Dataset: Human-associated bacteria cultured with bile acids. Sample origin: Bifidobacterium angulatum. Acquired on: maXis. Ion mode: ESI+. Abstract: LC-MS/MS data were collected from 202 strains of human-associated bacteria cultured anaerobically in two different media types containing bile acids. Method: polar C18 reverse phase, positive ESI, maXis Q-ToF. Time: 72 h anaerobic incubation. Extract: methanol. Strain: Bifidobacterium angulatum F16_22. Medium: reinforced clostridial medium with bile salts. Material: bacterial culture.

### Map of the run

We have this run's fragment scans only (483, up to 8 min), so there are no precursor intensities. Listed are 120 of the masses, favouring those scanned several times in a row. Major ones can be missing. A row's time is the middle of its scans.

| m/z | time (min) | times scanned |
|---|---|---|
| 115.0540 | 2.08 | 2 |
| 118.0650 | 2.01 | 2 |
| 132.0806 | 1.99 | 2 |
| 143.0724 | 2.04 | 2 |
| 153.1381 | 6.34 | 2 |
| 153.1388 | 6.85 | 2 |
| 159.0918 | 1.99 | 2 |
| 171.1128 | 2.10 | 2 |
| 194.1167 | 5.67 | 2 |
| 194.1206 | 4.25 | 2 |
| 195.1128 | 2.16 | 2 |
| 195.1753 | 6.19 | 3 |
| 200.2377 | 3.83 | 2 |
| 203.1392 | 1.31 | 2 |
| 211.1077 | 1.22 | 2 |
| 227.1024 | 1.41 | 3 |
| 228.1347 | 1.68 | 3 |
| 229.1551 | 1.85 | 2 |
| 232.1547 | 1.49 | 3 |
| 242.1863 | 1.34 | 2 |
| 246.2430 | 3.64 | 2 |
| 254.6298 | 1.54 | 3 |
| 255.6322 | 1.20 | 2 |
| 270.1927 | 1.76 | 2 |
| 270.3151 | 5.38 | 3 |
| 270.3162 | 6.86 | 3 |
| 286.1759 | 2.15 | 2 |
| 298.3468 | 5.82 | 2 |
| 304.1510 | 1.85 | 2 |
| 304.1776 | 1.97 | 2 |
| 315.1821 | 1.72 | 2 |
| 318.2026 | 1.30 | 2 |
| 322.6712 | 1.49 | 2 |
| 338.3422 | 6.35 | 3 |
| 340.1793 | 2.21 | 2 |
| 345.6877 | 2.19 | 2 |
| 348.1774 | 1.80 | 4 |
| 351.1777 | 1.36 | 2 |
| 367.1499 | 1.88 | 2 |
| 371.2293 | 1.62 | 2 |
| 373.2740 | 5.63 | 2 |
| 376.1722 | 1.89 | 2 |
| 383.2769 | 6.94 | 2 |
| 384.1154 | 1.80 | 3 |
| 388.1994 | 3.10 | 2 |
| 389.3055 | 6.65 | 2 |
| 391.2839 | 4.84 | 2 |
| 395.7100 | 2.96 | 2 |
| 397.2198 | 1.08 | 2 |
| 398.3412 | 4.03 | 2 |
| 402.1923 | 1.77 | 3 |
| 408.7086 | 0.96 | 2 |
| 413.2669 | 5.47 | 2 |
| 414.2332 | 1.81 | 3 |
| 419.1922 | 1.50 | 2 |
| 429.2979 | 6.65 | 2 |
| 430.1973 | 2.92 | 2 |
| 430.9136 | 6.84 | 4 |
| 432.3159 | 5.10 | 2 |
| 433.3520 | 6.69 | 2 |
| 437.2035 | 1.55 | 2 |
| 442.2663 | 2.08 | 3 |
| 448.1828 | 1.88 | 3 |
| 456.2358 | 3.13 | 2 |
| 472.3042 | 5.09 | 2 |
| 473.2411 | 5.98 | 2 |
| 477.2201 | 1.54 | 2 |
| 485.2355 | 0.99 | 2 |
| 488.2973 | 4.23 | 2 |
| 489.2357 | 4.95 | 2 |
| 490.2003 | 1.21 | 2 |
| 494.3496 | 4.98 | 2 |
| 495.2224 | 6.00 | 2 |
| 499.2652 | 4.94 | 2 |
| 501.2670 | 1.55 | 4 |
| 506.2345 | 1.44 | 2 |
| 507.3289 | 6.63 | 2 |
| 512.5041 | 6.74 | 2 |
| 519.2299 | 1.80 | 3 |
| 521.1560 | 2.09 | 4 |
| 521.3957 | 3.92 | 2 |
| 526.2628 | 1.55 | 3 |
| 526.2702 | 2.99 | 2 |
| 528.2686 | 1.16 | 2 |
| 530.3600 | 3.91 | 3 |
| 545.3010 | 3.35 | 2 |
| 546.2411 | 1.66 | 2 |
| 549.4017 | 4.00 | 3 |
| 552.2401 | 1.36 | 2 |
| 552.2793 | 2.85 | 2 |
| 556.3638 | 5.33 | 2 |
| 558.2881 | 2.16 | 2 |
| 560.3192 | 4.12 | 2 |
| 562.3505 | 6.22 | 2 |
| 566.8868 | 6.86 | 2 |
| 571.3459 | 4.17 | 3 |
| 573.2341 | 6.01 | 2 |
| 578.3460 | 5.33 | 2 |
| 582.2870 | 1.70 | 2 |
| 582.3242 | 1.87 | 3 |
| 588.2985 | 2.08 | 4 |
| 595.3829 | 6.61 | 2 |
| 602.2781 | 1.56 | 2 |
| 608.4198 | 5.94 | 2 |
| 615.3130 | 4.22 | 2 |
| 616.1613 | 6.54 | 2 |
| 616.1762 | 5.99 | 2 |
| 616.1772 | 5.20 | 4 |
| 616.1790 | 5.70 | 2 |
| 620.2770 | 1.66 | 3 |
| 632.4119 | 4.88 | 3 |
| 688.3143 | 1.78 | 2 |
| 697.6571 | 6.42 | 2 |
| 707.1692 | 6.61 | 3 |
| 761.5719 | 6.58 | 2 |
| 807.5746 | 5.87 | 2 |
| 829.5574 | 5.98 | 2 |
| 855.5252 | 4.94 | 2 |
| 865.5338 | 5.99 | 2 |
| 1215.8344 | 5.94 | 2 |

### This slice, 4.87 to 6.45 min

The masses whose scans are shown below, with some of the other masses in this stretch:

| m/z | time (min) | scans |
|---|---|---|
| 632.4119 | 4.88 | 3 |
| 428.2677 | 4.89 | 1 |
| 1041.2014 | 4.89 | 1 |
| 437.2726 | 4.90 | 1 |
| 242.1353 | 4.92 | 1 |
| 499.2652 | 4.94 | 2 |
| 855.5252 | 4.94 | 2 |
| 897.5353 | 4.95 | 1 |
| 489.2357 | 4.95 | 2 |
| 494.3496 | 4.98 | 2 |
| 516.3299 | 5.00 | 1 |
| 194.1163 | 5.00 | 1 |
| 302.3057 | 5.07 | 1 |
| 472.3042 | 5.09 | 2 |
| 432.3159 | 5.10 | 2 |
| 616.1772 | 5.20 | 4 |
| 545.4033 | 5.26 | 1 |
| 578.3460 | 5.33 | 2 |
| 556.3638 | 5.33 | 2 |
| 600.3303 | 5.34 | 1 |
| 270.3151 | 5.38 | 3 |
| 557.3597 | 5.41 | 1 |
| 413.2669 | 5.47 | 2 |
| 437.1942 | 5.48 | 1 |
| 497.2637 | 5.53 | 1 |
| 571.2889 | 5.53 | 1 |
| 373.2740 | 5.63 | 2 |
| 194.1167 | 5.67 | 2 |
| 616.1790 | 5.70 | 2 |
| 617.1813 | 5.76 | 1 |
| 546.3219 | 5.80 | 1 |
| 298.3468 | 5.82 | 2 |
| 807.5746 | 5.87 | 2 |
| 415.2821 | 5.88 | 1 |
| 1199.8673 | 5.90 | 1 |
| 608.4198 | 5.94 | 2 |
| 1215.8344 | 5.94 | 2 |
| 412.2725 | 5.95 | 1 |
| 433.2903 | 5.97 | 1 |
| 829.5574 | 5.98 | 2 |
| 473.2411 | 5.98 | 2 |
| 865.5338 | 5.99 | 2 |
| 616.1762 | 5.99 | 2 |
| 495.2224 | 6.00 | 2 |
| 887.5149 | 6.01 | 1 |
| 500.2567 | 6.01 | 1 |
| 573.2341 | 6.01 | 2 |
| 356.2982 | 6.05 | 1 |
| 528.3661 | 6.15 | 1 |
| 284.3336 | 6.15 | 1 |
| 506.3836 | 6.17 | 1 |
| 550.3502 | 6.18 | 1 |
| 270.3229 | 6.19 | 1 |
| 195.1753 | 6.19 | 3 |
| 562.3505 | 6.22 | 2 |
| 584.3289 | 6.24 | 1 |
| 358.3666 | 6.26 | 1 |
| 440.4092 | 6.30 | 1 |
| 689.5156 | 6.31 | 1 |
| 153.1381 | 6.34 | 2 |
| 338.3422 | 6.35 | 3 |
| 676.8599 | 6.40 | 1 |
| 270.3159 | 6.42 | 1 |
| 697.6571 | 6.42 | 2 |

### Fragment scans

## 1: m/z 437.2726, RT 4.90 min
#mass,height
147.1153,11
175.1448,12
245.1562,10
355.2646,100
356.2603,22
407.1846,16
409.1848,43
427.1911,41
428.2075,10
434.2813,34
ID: Best ion formula, uncertain: C25H41O4S+. A better scan would help confirm this. Some main peaks are unassigned, so the spectrum may be mixed.

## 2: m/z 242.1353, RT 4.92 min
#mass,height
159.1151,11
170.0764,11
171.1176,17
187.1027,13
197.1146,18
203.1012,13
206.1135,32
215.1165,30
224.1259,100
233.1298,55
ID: Neutral losses: 2 H2O to 206.1135, CH3NO to 197.1146.

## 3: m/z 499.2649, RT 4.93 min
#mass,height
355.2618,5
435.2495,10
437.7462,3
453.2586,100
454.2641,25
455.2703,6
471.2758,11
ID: Best ion formula, uncertain: C27H40NaO7+. A better scan would help confirm this.
Annotated peaks: 453.2586 = C26H38NaO5+ (CH2O2 lost); 435.2495 = C26H36NaO4+ (CH2O2 + H2O lost)

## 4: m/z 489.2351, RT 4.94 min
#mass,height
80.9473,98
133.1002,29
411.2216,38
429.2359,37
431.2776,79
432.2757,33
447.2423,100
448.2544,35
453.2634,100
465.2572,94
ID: Fragments with one fitting formula: 133.1002 C10H13+.

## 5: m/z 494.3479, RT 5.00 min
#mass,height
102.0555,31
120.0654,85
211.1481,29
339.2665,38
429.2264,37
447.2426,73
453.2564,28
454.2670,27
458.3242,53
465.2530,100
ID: The ion is C28H48NO6+. Some main peaks are unassigned, so the spectrum may be mixed.

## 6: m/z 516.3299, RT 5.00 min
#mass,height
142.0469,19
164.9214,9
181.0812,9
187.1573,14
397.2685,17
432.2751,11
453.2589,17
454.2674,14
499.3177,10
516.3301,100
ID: Best ion formula, uncertain: C28H47NNaO6+.

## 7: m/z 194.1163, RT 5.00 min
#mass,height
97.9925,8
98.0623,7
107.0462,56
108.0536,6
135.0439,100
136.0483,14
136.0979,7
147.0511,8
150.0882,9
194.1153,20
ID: Best ion formula, uncertain: C11H16NO2+. A better scan would help confirm this.
Ranked candidates: (4-carboxyphenyl)methyl-trimethylazanium, C[N+](C)(C)Cc1ccc(C(=O)O)cc1 as [M]+ 0.11; 2-phenyl-2-(trimethylazaniumyl)acetate, C[N+](C)(C)C(C(=O)[O-])c1ccccc1 as [M+H]+ 0.03; C[N+](C)(C)CC(=O)c1ccc(O)cc1 as [M]+ (in silico) 0.03; not listed 0.83
Annotated peaks: 194.1153 = precursor; 135.0439 = C8H7O2+ (C3H9N lost)

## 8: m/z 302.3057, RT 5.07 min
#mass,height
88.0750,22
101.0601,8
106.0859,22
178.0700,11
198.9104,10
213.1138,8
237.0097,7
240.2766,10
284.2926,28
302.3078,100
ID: Fragments with one fitting formula: 106.0859 C4H12NO2+, 101.0601 C5H9O2+, 88.0750 C4H10NO+.

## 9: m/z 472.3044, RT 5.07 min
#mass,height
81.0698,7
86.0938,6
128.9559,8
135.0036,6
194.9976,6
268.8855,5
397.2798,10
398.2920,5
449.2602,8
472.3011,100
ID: The ion is C26H43NNaO5+. A better scan would help confirm this.

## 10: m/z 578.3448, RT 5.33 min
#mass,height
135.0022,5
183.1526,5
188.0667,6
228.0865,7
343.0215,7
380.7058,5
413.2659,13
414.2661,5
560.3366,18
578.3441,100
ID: Best ion formula, uncertain: C33H49NNaO6+.

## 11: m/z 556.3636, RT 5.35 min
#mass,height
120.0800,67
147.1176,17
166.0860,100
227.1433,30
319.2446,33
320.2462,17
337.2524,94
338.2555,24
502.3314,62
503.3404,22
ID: C33H49NO6, [M+H]+: Phe-CA or an isomer (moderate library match). CC(CCC(=O)NC(Cc1ccccc1)C(=O)O)C1CCC2C3C(O)CC4CC(O)CCC4(C)C3CC(O)C12C Could also be Phe-gMCA (CC(CCC(=O)NC(Cc1ccccc1)C(=O)O)C1CCC2C3C(O)C(O)C4CC(O)CCC4(C)C3CCC12C).
Annotated peaks: 503.3404 = C33H45NO3+•; 502.3314 = C33H44NO3+ (3 H2O lost); 337.2524 = C24H33O+; 227.1433 = C16H19O+; 166.0860 = C9H12NO2+; 147.1176 = C11H15+; 120.0800 = C8H10N+

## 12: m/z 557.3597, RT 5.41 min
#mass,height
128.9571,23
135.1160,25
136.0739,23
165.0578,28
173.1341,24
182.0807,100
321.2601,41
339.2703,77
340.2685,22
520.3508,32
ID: The ion is C32H49N2O6+.

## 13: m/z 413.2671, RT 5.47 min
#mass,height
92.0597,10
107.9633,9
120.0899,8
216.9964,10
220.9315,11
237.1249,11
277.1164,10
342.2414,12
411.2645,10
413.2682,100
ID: Best ion formula, uncertain: C24H38NaO4+. A better scan would help confirm this.

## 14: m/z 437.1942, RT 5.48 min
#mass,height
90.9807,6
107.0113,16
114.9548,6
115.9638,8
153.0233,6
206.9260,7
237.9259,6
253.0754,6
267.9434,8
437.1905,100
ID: Best ion formula, uncertain: C24H30NaO6+. A better scan would help confirm this.

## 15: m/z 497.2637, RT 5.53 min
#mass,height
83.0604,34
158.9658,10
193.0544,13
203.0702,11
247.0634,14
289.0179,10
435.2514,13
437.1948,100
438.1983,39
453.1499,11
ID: Fragments with one fitting formula: 83.0604 C4H7N2+.

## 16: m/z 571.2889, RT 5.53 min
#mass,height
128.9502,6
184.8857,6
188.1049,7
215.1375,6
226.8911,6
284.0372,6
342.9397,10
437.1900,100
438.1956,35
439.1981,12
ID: Best ion formula, uncertain: C32H43O9+. A better scan would help confirm this. Some main peaks are unassigned, so the spectrum may be mixed.

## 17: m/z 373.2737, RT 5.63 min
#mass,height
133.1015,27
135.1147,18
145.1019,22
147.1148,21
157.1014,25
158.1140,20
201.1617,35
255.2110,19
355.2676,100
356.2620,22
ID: The ion is C24H37O3+.

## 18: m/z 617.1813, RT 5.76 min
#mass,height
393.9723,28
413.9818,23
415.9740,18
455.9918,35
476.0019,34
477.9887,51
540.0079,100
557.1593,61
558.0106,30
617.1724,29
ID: Neutral losses: C2H4O2 to 557.1593.

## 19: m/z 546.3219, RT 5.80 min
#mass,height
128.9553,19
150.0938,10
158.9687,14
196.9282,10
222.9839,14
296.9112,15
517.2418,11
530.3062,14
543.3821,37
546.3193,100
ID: The ion is C29H49NNaO5S+. This ion alone may not settle the call.

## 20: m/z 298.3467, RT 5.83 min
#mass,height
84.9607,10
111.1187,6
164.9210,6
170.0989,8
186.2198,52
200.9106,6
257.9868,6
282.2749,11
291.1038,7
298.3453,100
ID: Best ion formula, uncertain: C20H44N+.

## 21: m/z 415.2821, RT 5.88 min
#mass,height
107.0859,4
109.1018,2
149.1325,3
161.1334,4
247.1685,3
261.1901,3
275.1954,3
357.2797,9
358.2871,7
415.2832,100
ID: Likely Deoxycholic acid, CC(CCC(=O)O)C1CCC2C3CCC4CC(O)CCC4(C)C3CC(O)C12C or a close isomer (C24H40O4, [M+Na]+).
Ranked candidates for C24H40O4 [M+Na]+: Deoxycholic acid, CC(CCC(=O)O)C1CCC2C3CCC4CC(O)CCC4(C)C3CC(O)C12C 0.28; Isodeoxycholic acid, CC(CCC(=O)O)C1CCC2C3C(O)CC4CCCCC4(C)C3CC(O)C12C 0.09; CC(CCC(=O)O)C1CCC2C3CCC4CC(O)CCC4(C)C3C(O)CC12C 0.07; CC(CCC(=O)O)C1CC(O)C2C3CCC4CC(O)CCC4(C)C3CCC12C 0.06; Avideoxycholic acid, CC(CCC(=O)O)C1C(O)CC2C3CCC4CC(O)CCC4(C)C3CCC21C 0.04; not listed 0.46
Annotated peaks: 415.2832 = precursor; 358.2871 = C24H38O2+•; 357.2797 = C24H37O2+; 247.1685 = C16H23O2+ (C8H17NaO2 lost); 149.1325 = C11H17+; 109.1018 = C8H13+; 107.0859 = C8H11+

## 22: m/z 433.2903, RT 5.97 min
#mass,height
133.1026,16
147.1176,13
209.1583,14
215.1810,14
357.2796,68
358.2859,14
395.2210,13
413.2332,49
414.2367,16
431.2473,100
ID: Best ion formula, uncertain: C24H42NaO5+. This ion alone may not settle the call. Some main peaks are unassigned, so the spectrum may be mixed.

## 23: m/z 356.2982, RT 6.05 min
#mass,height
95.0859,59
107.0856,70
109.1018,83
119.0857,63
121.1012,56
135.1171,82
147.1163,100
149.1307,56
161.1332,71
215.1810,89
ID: Fragments with one fitting formula: 147.1163 C11H15+, 135.1171 C10H15+, 121.1012 C9H13+, 119.0857 C9H11+, 109.1018 C8H13+, 107.0856 C8H11+, 95.0859 C7H11+.

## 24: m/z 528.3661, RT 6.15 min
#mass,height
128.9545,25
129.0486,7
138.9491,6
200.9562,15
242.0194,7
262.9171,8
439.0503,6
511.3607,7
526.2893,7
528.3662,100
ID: The ion is C30H51NNaO5+. A better scan would help confirm this.

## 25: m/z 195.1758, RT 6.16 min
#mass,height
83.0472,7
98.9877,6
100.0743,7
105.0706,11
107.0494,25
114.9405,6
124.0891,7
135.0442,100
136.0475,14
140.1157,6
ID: C13H23O+; most likely C13H22O as [M+H]+. No structure assigned. Some main peaks are unassigned, so the spectrum may be mixed.

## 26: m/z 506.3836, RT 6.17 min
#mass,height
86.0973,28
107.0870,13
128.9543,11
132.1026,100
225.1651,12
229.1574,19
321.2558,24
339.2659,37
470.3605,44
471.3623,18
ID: C30H52NO5+; most likely C30H51NO5 as [M+H]+. No structure assigned. A better scan would help confirm this.
Ranked candidates for C30H51NO5 [M+H]+: leucinodeoxycholic acid, CC(C)CC(NC(=O)CCC(C)C1CCC2C3CCC4CC(O)CCC4(C)C3CC(O)C12C)C(=O)O 0.15; CC(C)CC(NC(=O)CCC(C)C1CCC2C3CC(O)C4CC(O)CCC4(C)C3CCC12C)C(=O)O (in silico) 0.04; Ile-DCA, CCC(C)C(NC(=O)CCC(C)C1CCC2C3CCC4CC(O)CCC4(C)C3CC(O)C12C)C(=O)O 0.03; not listed 0.78
Annotated peaks: 470.3605 = C30H48NO3+ (2 H2O lost); 229.1574 = C16H21O+; 132.1026 = C6H14NO2+; 86.0973 = C5H12N+

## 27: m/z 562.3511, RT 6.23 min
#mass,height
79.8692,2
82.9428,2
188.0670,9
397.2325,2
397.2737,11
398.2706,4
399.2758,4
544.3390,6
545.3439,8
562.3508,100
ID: C33H49NNaO5+; most likely C33H49NO5 as [M+Na]+. No structure assigned.
Ranked candidates for C33H49NO5 [M+Na]+: Phenylalanine conjugated chenodeoxycholic acid, CC(CCC(=O)NC(Cc1ccccc1)C(=O)O)C1CCC2C3C(O)CC4CC(O)CCC4(C)C3CCC12C 0.14; Phe-DCA, CC(CCC(=O)NC(Cc1ccccc1)C(=O)O)C1CCC2C3CCC4CC(O)CCC4(C)C3CC(O)C12C 0.08; COC(=O)C(NC(=O)CCC(C)C1CCC2C3CCC4CC(O)CCC4(C)C3CC(O)C12C)c1ccccc1 0.05; not listed 0.73
Annotated peaks: 562.3508 = precursor; 545.3439 = C33H48NNaO4+•; 544.3390 = C33H47NNaO4+ (H2O lost); 398.2706 = C25H36NO3+ (C8H13NaO2 lost); 397.2737 = C26H37O3+ (C7H12NNaO2 lost); 397.2325 = C23H34NaO4+ (C10H15NO lost); 188.0670 = C9H11NNaO2+

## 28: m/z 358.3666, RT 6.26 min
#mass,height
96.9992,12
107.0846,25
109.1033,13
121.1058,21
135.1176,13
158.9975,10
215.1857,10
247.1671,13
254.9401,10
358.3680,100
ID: Best ion formula, uncertain: C22H48NO2+. A better scan would help confirm this.

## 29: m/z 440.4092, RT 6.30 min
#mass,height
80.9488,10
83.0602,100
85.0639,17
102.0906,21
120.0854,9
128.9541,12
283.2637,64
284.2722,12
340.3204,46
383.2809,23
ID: Best ion formula, uncertain: C27H54NO3+.

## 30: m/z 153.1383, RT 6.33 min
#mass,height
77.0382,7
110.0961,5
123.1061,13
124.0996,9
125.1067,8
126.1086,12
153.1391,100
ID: The ion is C9H17N2+.
Annotated peaks: 153.1391 = precursor; 125.1067 = C7H13N2+ (C2H4 lost); 110.0961 = C7H12N+ (C2H5N lost); 77.0382 = C6H5+

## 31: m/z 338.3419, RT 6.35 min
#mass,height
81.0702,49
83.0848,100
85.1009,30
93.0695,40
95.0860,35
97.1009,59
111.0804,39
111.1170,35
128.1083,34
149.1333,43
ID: C22H44NO+; most likely C22H43NO as [M+H]+. No structure assigned.
Annotated peaks: 149.1333 = C11H17+; 111.1170 = C8H15+; 111.0804 = C7H11O+; 97.1009 = C7H13+; 95.0860 = C7H11+; 93.0695 = C7H9+; 85.1009 = C6H13+; 83.0848 = C6H11+; 81.0702 = C6H9+

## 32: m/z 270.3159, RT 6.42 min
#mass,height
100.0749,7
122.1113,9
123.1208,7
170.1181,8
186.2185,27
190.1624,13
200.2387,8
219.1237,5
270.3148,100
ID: Best ion formula, uncertain: C18H40N+.

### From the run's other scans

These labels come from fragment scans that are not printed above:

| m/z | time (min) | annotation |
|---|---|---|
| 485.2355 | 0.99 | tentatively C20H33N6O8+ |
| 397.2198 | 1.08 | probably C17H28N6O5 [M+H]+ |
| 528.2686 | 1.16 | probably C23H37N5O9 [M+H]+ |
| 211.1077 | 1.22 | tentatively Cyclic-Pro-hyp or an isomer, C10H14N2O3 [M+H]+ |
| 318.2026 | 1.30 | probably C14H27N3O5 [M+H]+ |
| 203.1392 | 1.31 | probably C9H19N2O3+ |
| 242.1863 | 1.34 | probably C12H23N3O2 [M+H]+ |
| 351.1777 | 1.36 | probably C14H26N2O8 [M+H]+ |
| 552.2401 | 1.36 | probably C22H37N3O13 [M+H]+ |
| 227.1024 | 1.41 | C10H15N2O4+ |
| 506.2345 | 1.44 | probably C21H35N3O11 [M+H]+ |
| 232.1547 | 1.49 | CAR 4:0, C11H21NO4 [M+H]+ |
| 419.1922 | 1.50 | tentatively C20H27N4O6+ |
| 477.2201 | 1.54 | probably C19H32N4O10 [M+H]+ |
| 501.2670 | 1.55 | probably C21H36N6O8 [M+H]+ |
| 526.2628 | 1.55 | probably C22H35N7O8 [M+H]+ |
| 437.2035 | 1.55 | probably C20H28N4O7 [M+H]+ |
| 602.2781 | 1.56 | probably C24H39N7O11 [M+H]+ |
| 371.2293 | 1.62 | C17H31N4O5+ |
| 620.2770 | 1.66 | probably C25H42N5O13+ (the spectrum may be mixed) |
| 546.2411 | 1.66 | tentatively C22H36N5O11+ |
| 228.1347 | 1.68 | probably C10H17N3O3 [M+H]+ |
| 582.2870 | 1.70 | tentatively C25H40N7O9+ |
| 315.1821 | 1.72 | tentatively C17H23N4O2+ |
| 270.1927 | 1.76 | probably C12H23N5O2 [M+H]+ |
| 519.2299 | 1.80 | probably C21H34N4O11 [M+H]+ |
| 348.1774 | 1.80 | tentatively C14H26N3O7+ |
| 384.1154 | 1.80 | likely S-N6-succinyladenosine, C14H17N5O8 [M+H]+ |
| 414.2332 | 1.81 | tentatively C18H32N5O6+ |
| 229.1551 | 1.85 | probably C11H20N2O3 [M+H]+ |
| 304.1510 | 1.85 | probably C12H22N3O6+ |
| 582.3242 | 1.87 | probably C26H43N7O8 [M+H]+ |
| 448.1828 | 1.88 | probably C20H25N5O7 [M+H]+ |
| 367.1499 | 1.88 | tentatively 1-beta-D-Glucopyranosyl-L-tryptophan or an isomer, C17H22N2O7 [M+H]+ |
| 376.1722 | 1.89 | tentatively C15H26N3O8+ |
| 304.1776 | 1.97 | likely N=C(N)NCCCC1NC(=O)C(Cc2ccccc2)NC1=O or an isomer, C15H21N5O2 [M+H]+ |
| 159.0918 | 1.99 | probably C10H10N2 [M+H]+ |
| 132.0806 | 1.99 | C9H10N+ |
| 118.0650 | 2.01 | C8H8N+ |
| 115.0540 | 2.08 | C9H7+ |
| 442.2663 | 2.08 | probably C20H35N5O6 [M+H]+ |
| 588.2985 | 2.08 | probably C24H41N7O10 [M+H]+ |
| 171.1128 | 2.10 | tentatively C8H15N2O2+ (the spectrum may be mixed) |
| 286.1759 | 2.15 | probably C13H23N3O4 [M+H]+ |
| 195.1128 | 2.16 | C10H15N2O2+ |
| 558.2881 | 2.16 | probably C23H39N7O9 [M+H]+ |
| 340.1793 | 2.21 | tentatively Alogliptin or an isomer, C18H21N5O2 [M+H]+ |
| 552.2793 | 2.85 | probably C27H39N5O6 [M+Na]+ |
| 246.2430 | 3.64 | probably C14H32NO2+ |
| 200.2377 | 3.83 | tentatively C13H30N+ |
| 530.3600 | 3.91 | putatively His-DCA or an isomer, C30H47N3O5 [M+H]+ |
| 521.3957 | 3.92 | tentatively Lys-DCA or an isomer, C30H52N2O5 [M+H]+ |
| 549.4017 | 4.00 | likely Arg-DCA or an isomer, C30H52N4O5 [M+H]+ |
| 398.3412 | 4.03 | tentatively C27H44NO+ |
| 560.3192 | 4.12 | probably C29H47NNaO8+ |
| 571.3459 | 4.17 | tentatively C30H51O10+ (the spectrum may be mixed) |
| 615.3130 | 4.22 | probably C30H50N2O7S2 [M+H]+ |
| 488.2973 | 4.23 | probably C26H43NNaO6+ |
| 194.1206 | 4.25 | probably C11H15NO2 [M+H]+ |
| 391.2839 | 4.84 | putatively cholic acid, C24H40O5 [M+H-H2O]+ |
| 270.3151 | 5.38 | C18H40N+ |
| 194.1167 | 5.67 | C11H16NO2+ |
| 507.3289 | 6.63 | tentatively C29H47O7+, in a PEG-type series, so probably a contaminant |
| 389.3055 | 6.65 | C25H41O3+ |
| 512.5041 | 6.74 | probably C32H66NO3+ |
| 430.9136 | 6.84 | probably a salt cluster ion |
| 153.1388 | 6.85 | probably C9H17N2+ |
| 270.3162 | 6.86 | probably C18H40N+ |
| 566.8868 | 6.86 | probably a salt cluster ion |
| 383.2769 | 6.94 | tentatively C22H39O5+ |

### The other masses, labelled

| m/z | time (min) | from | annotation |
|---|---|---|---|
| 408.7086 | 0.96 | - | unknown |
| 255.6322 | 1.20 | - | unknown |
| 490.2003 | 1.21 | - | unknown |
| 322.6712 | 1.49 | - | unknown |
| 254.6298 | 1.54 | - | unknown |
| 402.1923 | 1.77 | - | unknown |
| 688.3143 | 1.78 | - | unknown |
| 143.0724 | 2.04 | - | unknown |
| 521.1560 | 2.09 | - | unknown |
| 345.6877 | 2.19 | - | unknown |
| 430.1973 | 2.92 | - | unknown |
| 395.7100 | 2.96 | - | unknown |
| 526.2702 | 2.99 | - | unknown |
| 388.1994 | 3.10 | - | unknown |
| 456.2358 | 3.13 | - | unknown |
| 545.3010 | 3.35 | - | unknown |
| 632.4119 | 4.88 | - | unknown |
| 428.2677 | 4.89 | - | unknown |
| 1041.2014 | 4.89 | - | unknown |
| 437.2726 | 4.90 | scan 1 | tentatively C25H41O4S+ (the spectrum may be mixed) |
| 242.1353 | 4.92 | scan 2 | unknown |
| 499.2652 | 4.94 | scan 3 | tentatively C27H40NaO7+ |
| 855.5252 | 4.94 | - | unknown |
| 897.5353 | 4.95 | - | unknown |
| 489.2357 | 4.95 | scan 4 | unknown |
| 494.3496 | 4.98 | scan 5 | probably C28H48NO6+ (the spectrum may be mixed) |
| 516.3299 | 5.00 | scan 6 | tentatively C28H47NNaO6+ |
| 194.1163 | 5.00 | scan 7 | tentatively C11H16NO2+ |
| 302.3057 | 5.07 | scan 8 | unknown |
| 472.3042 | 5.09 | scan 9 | probably C26H43NNaO5+ |
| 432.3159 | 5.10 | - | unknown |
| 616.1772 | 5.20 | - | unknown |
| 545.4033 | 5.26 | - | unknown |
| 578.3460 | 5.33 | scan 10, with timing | probably [M+Na]+ of the molecule that gives 556.3638 (tentatively Phe-CA or an isomer) |
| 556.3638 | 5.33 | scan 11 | tentatively Phe-CA or an isomer, C33H49NO6 [M+H]+ |
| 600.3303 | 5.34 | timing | probably [M+2Na-H]+ of the molecule that gives 556.3638 (tentatively Phe-CA or an isomer) |
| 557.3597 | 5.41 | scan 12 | probably C32H49N2O6+ |
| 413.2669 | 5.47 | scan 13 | tentatively C24H38NaO4+ |
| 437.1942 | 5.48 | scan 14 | tentatively C24H30NaO6+ |
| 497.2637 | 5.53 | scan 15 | unknown |
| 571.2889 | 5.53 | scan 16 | tentatively C32H43O9+ (the spectrum may be mixed) |
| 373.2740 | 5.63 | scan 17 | probably C24H37O3+ |
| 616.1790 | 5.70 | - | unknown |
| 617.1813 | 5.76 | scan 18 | unknown |
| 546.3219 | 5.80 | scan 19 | probably C29H49NNaO5S+ |
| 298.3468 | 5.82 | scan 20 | tentatively C20H44N+ |
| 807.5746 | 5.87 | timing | probably [2M+Na]+ of the molecule that gives 415.2821 (likely Deoxycholic acid or an isomer) |
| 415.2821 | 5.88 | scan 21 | likely Deoxycholic acid or an isomer, C24H40O4 [M+Na]+ |
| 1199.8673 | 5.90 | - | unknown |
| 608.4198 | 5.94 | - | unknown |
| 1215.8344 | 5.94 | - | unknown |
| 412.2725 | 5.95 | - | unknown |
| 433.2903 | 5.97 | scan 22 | tentatively C24H42NaO5+ (the spectrum may be mixed) |
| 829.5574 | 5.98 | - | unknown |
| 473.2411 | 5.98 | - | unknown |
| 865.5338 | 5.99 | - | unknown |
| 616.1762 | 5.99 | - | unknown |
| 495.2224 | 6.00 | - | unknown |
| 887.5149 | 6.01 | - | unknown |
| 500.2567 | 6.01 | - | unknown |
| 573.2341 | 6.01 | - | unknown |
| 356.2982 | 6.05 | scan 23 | unknown |
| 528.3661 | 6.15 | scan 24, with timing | probably [M+Na]+ of the molecule that gives 506.3836 (C30H51NO5) |
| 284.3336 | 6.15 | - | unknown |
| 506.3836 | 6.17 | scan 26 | probably C30H51NO5 [M+H]+ |
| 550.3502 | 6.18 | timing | probably [M+2Na-H]+ of the molecule that gives 506.3836 (C30H51NO5) |
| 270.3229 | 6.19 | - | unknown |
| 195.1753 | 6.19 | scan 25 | probably C13H22O [M+H]+ (the spectrum may be mixed) |
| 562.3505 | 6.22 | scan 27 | probably C33H49NO5 [M+Na]+ |
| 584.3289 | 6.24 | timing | probably [M+2Na-H]+ of the molecule that gives 562.3505 (C33H49NO5) |
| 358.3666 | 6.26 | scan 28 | tentatively C22H48NO2+ |
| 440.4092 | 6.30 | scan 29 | tentatively C27H54NO3+ |
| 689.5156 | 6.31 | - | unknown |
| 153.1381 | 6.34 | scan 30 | C9H17N2+ |
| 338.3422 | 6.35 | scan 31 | probably C22H43NO [M+H]+ |
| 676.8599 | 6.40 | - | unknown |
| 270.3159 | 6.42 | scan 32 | tentatively C18H40N+ |
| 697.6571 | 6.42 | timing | probably [2M+Na]+ of the molecule that gives 338.3422 (C22H43NO) |
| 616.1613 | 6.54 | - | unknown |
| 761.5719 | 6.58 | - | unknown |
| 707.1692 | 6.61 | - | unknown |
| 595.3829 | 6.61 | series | likely a PEG-type polymer or detergent, in a series with steps of C2H4O |
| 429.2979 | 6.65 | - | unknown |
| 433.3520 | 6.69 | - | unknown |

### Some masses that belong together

- At 5.33 min, 3 masses probably come from one molecule, tentatively Phe-CA or an isomer (C33H49NO6): 556.3638 [M+H]+, 578.3460 [M+Na]+ and 600.3303 [M+2Na-H]+.
- At 5.88 min, 2 masses probably come from one molecule, likely Deoxycholic acid or an isomer (C24H40O4): 415.2821 [M+Na]+ and 807.5746 [2M+Na]+.
- At 6.17 min, 3 masses probably come from one molecule, C30H51NO5: 506.3836 [M+H]+, 528.3661 [M+Na]+ and 550.3502 [M+2Na-H]+.
- At 6.22 min, 2 masses probably come from one molecule, C33H49NO5: 562.3505 [M+Na]+ and 584.3289 [M+2Na-H]+.
- At 6.35 min, 2 masses probably come from one molecule, C22H43NO: 338.3422 [M+H]+ and 697.6571 [2M+Na]+.